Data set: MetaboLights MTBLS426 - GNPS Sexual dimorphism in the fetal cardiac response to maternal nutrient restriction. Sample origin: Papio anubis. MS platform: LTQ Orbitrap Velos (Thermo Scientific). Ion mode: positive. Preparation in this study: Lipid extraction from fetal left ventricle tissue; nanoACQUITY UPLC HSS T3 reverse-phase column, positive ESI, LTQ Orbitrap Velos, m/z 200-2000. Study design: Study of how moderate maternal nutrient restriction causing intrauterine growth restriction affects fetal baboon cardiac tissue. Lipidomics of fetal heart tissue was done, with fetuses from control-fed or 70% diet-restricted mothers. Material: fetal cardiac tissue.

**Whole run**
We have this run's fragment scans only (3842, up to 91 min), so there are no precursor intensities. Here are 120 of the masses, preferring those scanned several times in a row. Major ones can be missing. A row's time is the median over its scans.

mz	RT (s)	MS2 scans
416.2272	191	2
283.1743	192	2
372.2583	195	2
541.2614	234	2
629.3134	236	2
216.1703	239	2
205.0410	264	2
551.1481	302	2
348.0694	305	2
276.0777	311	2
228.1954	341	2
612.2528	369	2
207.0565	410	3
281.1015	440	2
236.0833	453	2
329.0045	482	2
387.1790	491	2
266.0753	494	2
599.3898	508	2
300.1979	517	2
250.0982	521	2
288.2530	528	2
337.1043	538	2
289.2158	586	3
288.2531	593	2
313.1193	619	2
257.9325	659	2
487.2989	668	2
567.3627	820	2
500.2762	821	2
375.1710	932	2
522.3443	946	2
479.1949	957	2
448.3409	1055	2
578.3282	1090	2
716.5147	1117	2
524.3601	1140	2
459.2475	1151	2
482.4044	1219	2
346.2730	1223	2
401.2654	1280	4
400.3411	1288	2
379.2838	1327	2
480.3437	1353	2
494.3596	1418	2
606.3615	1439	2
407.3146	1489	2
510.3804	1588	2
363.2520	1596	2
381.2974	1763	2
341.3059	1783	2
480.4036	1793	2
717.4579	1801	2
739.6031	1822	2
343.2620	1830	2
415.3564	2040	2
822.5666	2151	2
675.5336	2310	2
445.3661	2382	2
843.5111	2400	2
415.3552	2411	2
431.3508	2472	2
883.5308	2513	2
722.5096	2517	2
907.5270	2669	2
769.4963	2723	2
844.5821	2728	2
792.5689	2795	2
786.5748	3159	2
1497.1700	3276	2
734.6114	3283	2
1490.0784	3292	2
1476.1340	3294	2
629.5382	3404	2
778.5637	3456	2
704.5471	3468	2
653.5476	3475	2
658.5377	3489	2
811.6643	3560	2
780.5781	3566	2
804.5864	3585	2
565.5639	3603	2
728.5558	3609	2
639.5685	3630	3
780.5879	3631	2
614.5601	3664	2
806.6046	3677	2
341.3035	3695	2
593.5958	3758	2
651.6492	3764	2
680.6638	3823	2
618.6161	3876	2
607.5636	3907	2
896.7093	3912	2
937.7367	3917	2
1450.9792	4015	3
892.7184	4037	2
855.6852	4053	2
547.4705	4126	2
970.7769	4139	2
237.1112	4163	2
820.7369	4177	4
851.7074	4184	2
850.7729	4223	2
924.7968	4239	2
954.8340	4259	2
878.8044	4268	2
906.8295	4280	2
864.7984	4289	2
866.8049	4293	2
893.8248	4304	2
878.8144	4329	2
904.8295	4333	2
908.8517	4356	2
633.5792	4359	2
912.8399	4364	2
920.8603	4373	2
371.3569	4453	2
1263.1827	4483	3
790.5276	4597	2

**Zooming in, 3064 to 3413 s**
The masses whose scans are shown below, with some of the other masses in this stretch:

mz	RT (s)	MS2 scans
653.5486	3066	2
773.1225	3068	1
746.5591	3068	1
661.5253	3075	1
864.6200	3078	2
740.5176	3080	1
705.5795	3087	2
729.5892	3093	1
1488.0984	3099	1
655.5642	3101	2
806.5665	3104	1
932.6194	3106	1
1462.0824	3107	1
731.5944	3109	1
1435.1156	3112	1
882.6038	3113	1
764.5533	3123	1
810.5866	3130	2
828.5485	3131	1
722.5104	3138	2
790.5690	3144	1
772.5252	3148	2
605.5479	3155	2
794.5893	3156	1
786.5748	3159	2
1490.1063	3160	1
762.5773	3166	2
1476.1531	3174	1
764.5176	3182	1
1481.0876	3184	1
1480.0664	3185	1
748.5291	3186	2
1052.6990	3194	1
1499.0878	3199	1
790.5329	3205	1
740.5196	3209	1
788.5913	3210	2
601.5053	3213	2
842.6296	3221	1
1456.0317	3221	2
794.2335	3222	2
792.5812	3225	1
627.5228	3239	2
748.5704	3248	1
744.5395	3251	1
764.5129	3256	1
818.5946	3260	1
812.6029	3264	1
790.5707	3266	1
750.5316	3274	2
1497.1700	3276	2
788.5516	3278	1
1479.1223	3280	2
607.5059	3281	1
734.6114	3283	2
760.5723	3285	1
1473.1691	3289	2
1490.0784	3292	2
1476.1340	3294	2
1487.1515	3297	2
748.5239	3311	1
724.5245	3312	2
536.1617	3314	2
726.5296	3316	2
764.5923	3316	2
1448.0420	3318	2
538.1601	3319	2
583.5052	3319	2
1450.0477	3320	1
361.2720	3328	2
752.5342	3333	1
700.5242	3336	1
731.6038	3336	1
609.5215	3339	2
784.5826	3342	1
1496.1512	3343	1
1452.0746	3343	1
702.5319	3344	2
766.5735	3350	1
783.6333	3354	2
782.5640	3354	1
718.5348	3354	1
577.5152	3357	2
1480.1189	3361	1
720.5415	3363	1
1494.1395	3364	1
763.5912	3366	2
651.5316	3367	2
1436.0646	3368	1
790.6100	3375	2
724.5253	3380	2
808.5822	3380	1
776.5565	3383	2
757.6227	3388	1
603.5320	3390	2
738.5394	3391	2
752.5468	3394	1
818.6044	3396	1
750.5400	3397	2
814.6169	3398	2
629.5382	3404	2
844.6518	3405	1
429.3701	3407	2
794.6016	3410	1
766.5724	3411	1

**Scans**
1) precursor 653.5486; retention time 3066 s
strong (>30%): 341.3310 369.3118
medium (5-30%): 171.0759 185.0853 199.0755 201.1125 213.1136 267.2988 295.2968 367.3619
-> Composition C43H73O4+; not identified further. A better scan would help confirm this. Much of the strong signal is not assigned to this ion.

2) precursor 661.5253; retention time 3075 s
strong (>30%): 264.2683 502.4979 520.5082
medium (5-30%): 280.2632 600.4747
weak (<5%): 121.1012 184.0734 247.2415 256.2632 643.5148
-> Mass differences fit C2H8NO4P to 520.5082. Peaks explained: 520.5082 C34H66NO2+, 502.4979 C34H64NO+, 264.2683 C18H34N+. Probably PE-Cer 34:1;O2, C36H73N2O6P, as [M+H]+. Confidence 0.73.

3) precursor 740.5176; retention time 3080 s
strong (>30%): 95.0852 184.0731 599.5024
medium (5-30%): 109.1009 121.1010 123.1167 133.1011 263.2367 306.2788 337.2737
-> Assigned product ions: 599.5024 C39H67O4+, 184.0731 C5H15NO4P+, 95.0852 C7H11+. Composition C41H75NO8P+; not identified further. Confidence 1.00. Likely class: Glycerophospholipids.

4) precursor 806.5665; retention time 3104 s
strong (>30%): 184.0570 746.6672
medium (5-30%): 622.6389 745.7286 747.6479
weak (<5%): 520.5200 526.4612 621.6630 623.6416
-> Tentative composition C46H81NO8P+.

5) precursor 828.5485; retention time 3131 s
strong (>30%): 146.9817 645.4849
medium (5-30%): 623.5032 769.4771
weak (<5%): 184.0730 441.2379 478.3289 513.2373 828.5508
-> Fragment formulas: 769.4771 C43H71NaO8P+, 146.9817 C2H5NaO4P+. Likely formula C46H80NO8P ([M+Na]+, ion C46H80NNaO8P+). Confidence 0.98. Likely class: Glycerophospholipids.

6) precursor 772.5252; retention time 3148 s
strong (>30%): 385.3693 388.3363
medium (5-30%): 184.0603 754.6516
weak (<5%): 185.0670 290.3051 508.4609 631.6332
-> Composition C45H75NO7P+; not identified further. A better scan would help confirm this.

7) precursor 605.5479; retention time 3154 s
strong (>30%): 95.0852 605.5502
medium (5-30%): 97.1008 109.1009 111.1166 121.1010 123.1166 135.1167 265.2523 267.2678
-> Composition C39H73O4+; not identified further. Confidence 1.00. Likely class: Glycerolipids.

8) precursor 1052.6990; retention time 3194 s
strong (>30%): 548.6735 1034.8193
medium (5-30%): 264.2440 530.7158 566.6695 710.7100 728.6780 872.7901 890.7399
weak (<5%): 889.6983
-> Tentative composition C54H102NO18+. A better scan would help confirm this. Much of the strong signal is not assigned to this ion.

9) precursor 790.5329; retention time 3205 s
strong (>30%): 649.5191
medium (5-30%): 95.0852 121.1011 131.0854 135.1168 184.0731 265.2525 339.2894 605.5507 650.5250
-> The ion is best explained as C45H77NO8P+.

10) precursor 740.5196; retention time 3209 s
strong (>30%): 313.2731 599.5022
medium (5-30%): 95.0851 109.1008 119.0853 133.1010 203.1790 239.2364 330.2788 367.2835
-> Composition C41H75NO8P+; not identified further. Confidence 1.00. Likely class: Glycerophospholipids.

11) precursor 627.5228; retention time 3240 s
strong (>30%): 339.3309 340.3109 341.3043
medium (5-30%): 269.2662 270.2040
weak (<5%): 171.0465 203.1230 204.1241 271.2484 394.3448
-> Tentative composition C41H69O4+.

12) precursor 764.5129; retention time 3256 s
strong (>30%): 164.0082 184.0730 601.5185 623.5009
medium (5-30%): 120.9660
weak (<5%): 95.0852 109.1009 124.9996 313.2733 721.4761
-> Fragments: 721.4761 C39H71NaO8P+, 164.0082 C2H8NNaO4P+, 95.0852 C7H11+. Tentative composition C41H76NNaO8P+. Confidence 0.58. Likely class: Glycerophospholipids.

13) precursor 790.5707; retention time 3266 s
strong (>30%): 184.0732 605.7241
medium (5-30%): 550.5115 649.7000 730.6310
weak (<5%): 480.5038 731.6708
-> ether phosphatidylcholine; PC O-38:7; C46H80NO7P; [M+H]+. Sum composition; the individual chains are not resolved.

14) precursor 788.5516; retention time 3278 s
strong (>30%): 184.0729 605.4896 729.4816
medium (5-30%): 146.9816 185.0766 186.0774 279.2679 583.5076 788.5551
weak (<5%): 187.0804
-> [M+Na]+ of PC O-36:5, C44H80NO7P. Confidence 0.90.

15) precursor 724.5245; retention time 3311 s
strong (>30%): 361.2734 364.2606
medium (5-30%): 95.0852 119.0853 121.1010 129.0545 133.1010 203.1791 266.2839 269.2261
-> Peaks explained: 364.2606 C18H39NO4P+, 361.2734 C23H37O3+. Composition C41H75NO7P+; not identified further. Confidence 1.00. Likely class: Glycerophospholipids.

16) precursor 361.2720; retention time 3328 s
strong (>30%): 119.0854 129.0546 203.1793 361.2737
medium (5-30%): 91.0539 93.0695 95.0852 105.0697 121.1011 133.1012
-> Composition C23H37O3+; not identified further. Confidence 1.00.

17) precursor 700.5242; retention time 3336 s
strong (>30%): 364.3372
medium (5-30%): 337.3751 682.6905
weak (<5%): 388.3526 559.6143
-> Composition C39H75NO7P+; not identified further. A better scan would help confirm this.

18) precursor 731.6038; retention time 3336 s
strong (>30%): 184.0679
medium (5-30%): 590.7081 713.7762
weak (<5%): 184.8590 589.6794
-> Composition C41H84N2O6P+; not identified further.

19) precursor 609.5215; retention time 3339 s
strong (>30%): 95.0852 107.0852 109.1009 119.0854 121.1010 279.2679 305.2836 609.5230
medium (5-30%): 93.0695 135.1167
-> Formula candidates: C41H69O3+ 0.85; C36H69N2O5+ 0.14. The first would be C41H68O3 as [M+H]+. Under C41H69O3+: assigned ions: 279.2679 C19H35O+, 121.1010 C9H13+, 119.0854 C9H11+, 109.1009 C8H13+, 107.0852 C8H11+, 95.0852 C7H11+. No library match.

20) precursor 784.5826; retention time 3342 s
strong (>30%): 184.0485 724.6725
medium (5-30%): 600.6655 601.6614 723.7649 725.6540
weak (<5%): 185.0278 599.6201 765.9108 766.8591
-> Tentative composition C44H83NO8P+. Much of the strong signal is not assigned to this ion.

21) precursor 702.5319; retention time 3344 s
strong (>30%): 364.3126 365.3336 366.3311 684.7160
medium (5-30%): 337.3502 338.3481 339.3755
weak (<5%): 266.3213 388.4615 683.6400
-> Tentatively the lipid PE 34:1 (C39H76NO8P, [M+H-H2O]+). What was isolated is the M+2 isotope of that ion. Confidence 0.59.

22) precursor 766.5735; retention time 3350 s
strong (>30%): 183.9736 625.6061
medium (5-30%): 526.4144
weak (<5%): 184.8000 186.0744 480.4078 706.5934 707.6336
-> Tentative composition C44H81NO7P+. A better scan would help confirm this. Much of the strong signal is not assigned to this ion.

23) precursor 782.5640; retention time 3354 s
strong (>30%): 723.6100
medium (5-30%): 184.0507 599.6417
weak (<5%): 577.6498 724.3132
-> Tentative composition C42H82NNaO8P+. Much of the strong signal is not assigned to this ion.

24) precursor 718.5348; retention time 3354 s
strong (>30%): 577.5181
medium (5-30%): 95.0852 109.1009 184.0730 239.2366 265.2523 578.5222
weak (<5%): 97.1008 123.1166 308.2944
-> Peaks explained: 577.5181 C37H69O4+, 265.2523 C18H33O+, 184.0730 C5H15NO4P+. Composition C39H77NO8P+; not identified further. Confidence 1.00. Likely class: Glycerophospholipids.

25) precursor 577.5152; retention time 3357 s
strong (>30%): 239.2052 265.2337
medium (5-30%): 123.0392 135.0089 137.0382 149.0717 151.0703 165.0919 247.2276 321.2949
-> Composition C37H69O4+; not identified further. A better scan would help confirm this. Much of the strong signal is not assigned to this ion.

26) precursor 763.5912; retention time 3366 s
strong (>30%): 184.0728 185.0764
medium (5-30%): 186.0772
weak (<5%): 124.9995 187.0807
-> Tentative composition C41H84N2O8P+. Confidence 0.68.

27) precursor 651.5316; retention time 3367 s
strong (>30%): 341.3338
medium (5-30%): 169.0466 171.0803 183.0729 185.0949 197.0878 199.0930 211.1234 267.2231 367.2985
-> Composition C43H71O4+; not identified further. A better scan would help confirm this. Much of the strong signal is not assigned to this ion.

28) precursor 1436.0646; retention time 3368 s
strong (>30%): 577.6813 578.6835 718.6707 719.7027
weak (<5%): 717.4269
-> Tentative composition C78H153N2O16P2+. This ion alone may not settle the call. Much of the strong signal is not assigned to this ion.

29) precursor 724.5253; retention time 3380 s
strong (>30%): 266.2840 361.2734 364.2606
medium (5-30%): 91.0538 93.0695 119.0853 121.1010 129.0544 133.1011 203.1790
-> Assigned ions: 364.2606 C18H39NO4P+, 361.2734 C23H37O3+, 266.2840 C18H36N+. Composition C41H75NO7P+; not identified further. Confidence 1.00. Likely class: Glycerophospholipids.

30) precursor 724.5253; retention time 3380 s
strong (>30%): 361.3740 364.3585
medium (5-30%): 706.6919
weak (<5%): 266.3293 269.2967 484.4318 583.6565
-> Composition C41H75NO7P+; not identified further. Confidence 0.98. Likely class: Glycerophospholipids. A better scan would help confirm this.

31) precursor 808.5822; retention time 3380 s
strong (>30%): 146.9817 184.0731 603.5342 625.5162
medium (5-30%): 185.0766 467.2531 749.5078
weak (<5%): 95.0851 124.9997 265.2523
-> Tentative composition C44H84NNaO8P+. A better scan would help confirm this. Confidence 0.65.

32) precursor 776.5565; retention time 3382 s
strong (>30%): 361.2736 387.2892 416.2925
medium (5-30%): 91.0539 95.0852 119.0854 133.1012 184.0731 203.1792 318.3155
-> Fragment formulas: 387.2892 C25H39O3+, 361.2736 C23H37O3+, 318.3155 C22H40N+, 203.1792 C15H23+, 184.0731 C5H15NO4P+, 119.0854 C9H11+. Tentative composition C45H79NO7P+. Confidence 0.87. Likely class: Glycerophospholipids.

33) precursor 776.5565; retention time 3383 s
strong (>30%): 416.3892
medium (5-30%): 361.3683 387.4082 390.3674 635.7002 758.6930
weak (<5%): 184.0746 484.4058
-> Tentative composition C45H79NO7P+. Confidence 0.59.

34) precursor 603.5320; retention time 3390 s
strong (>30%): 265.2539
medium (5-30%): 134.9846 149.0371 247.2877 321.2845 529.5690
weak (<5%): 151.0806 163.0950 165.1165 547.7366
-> Composition C39H71O4+; not identified further.

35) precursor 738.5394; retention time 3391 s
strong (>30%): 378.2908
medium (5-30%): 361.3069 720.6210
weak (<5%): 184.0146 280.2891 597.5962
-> Composition C42H77NO7P+; not identified further. Confidence 0.98. Likely class: Glycerophospholipids. A better scan would help confirm this.

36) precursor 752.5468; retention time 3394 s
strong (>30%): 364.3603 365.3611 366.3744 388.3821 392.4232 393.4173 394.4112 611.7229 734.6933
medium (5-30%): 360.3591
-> Composition C43H77NO7P+; not identified further. What was isolated is the M+2 isotope of that ion.

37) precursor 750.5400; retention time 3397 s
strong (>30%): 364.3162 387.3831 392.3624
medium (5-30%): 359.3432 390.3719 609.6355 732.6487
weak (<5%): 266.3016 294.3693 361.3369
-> Composition C43H77NO7P+; not identified further. Confidence 0.98. Likely class: Glycerophospholipids. A better scan would help confirm this.

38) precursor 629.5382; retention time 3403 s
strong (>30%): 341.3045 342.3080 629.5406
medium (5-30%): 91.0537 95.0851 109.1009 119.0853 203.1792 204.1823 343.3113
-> Fragments with one fitting formula: 119.0853 C9H11+, 109.1009 C8H13+, 95.0851 C7H11+, 91.0537 C7H7+. Formula: undetermined. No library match.

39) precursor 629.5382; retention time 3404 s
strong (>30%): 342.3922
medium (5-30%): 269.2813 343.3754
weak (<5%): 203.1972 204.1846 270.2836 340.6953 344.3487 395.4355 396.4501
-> Tentative composition C41H71O4+. What was isolated is the M+2 isotope of that ion.

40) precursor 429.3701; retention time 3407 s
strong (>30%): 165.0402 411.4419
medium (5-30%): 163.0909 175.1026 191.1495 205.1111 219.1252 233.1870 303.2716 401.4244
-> Composition C29H49O2+; not identified further. A better scan would help confirm this. Much of the strong signal is not assigned to this ion.

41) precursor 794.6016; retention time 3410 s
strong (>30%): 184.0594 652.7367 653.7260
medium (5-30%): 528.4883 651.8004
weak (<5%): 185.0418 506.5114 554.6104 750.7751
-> Tentatively the lipid PC 38:3 (C46H86NO8P, [M+H-H2O]+). Much of the strong signal is not assigned to this ion.

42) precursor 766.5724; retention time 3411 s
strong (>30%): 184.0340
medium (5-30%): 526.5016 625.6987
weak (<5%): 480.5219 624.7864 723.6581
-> Tentative composition C44H81NO7P+. A better scan would help confirm this. Much of the strong signal is not assigned to this ion.

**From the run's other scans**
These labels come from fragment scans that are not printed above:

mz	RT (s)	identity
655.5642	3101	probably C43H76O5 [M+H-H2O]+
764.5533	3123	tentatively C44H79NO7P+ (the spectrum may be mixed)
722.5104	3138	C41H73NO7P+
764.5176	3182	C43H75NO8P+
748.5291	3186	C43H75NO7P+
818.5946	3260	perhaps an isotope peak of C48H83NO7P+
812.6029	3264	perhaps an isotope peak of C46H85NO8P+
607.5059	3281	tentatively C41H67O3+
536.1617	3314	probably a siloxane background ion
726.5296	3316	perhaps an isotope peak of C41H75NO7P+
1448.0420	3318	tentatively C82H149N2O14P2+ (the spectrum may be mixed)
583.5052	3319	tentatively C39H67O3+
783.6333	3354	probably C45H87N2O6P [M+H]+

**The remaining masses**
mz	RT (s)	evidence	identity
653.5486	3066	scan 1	probably C43H73O4+ (the spectrum may be mixed)
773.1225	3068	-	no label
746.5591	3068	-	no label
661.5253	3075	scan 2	likely PE-Cer 34:1;O2, C36H73N2O6P [M+H]+
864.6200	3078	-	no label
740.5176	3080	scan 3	C41H75NO8P+
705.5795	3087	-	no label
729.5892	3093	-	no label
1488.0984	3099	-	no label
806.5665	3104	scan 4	tentatively C46H81NO8P+
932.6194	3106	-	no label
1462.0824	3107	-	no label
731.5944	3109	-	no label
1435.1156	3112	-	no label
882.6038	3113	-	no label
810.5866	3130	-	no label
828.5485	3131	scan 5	probably C46H80NO8P [M+Na]+
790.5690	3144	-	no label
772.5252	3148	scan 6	probably C45H75NO7P+
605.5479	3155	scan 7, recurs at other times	C39H73O4+ (perhaps background, or a peak's tail)
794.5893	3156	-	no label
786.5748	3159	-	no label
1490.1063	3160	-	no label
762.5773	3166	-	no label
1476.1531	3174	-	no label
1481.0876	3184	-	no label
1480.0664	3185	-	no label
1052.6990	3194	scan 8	tentatively C54H102NO18+ (the spectrum may be mixed)
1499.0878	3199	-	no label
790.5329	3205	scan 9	C45H77NO8P+
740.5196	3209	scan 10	C41H75NO8P+
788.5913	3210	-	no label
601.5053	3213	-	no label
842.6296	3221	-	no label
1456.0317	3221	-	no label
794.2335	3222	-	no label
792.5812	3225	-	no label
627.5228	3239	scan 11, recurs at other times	perhaps an isotope peak of C41H69O4+ (perhaps background, or a peak's tail)
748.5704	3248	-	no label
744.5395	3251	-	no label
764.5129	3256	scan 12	tentatively C41H76NNaO8P+
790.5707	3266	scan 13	PC O-38:7, C46H80NO7P [M+H]+
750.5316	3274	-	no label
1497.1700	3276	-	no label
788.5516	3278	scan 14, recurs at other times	PC O-36:5, C44H80NO7P [M+Na]+ (perhaps background, or a peak's tail)
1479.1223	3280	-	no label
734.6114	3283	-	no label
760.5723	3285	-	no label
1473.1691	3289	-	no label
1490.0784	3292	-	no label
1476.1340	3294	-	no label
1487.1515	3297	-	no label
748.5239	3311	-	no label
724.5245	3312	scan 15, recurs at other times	C41H75NO7P+ (perhaps background, or a peak's tail)
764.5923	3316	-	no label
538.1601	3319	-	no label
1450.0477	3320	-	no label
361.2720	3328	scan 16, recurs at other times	C23H37O3+ (perhaps background, or a peak's tail)
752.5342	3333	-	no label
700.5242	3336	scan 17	probably C39H75NO7P+
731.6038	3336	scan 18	probably C41H84N2O6P+
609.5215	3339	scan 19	no label
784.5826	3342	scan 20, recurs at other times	tentatively C44H83NO8P+ (the spectrum may be mixed) (perhaps background, or a peak's tail)
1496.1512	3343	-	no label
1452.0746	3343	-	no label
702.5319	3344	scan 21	perhaps an isotope peak of C39H75NO7P+
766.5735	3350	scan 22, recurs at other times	tentatively C44H81NO7P+ (the spectrum may be mixed) (perhaps background, or a peak's tail)
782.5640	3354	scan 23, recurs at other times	tentatively C42H82NNaO8P+ (the spectrum may be mixed) (perhaps background, or a peak's tail)
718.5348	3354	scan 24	C39H77NO8P+
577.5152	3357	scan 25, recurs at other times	probably C37H69O4+ (the spectrum may be mixed) (perhaps background, or a peak's tail)
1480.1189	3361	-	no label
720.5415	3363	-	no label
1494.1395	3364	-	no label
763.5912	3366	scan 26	tentatively C41H84N2O8P+
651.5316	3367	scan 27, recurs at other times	probably C43H71O4+ (the spectrum may be mixed) (perhaps background, or a peak's tail)
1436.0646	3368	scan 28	tentatively C78H153N2O16P2+ (the spectrum may be mixed)
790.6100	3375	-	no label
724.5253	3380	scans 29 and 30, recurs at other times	C41H75NO7P+ (perhaps background, or a peak's tail)
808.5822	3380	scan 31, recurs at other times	tentatively C44H84NNaO8P+ (perhaps background, or a peak's tail)
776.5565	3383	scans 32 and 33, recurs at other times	tentatively C45H79NO7P+ (perhaps background, or a peak's tail)
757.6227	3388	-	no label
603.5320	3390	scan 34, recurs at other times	probably C39H71O4+ (perhaps background, or a peak's tail)
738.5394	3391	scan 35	probably C42H77NO7P+
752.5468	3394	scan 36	perhaps an isotope peak of C43H77NO7P+
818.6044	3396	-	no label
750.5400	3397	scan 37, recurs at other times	probably C43H77NO7P+ (perhaps background, or a peak's tail)
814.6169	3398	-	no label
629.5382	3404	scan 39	perhaps an isotope peak of C41H71O4+
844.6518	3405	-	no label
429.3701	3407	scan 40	probably C29H49O2+ (the spectrum may be mixed)
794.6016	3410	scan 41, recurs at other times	tentatively PC 38:3, C46H86NO8P [M+H-H2O]+ (the spectrum may be mixed) (perhaps background, or a peak's tail)
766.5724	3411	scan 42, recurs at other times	tentatively C44H81NO7P+ (the spectrum may be mixed) (perhaps background, or a peak's tail)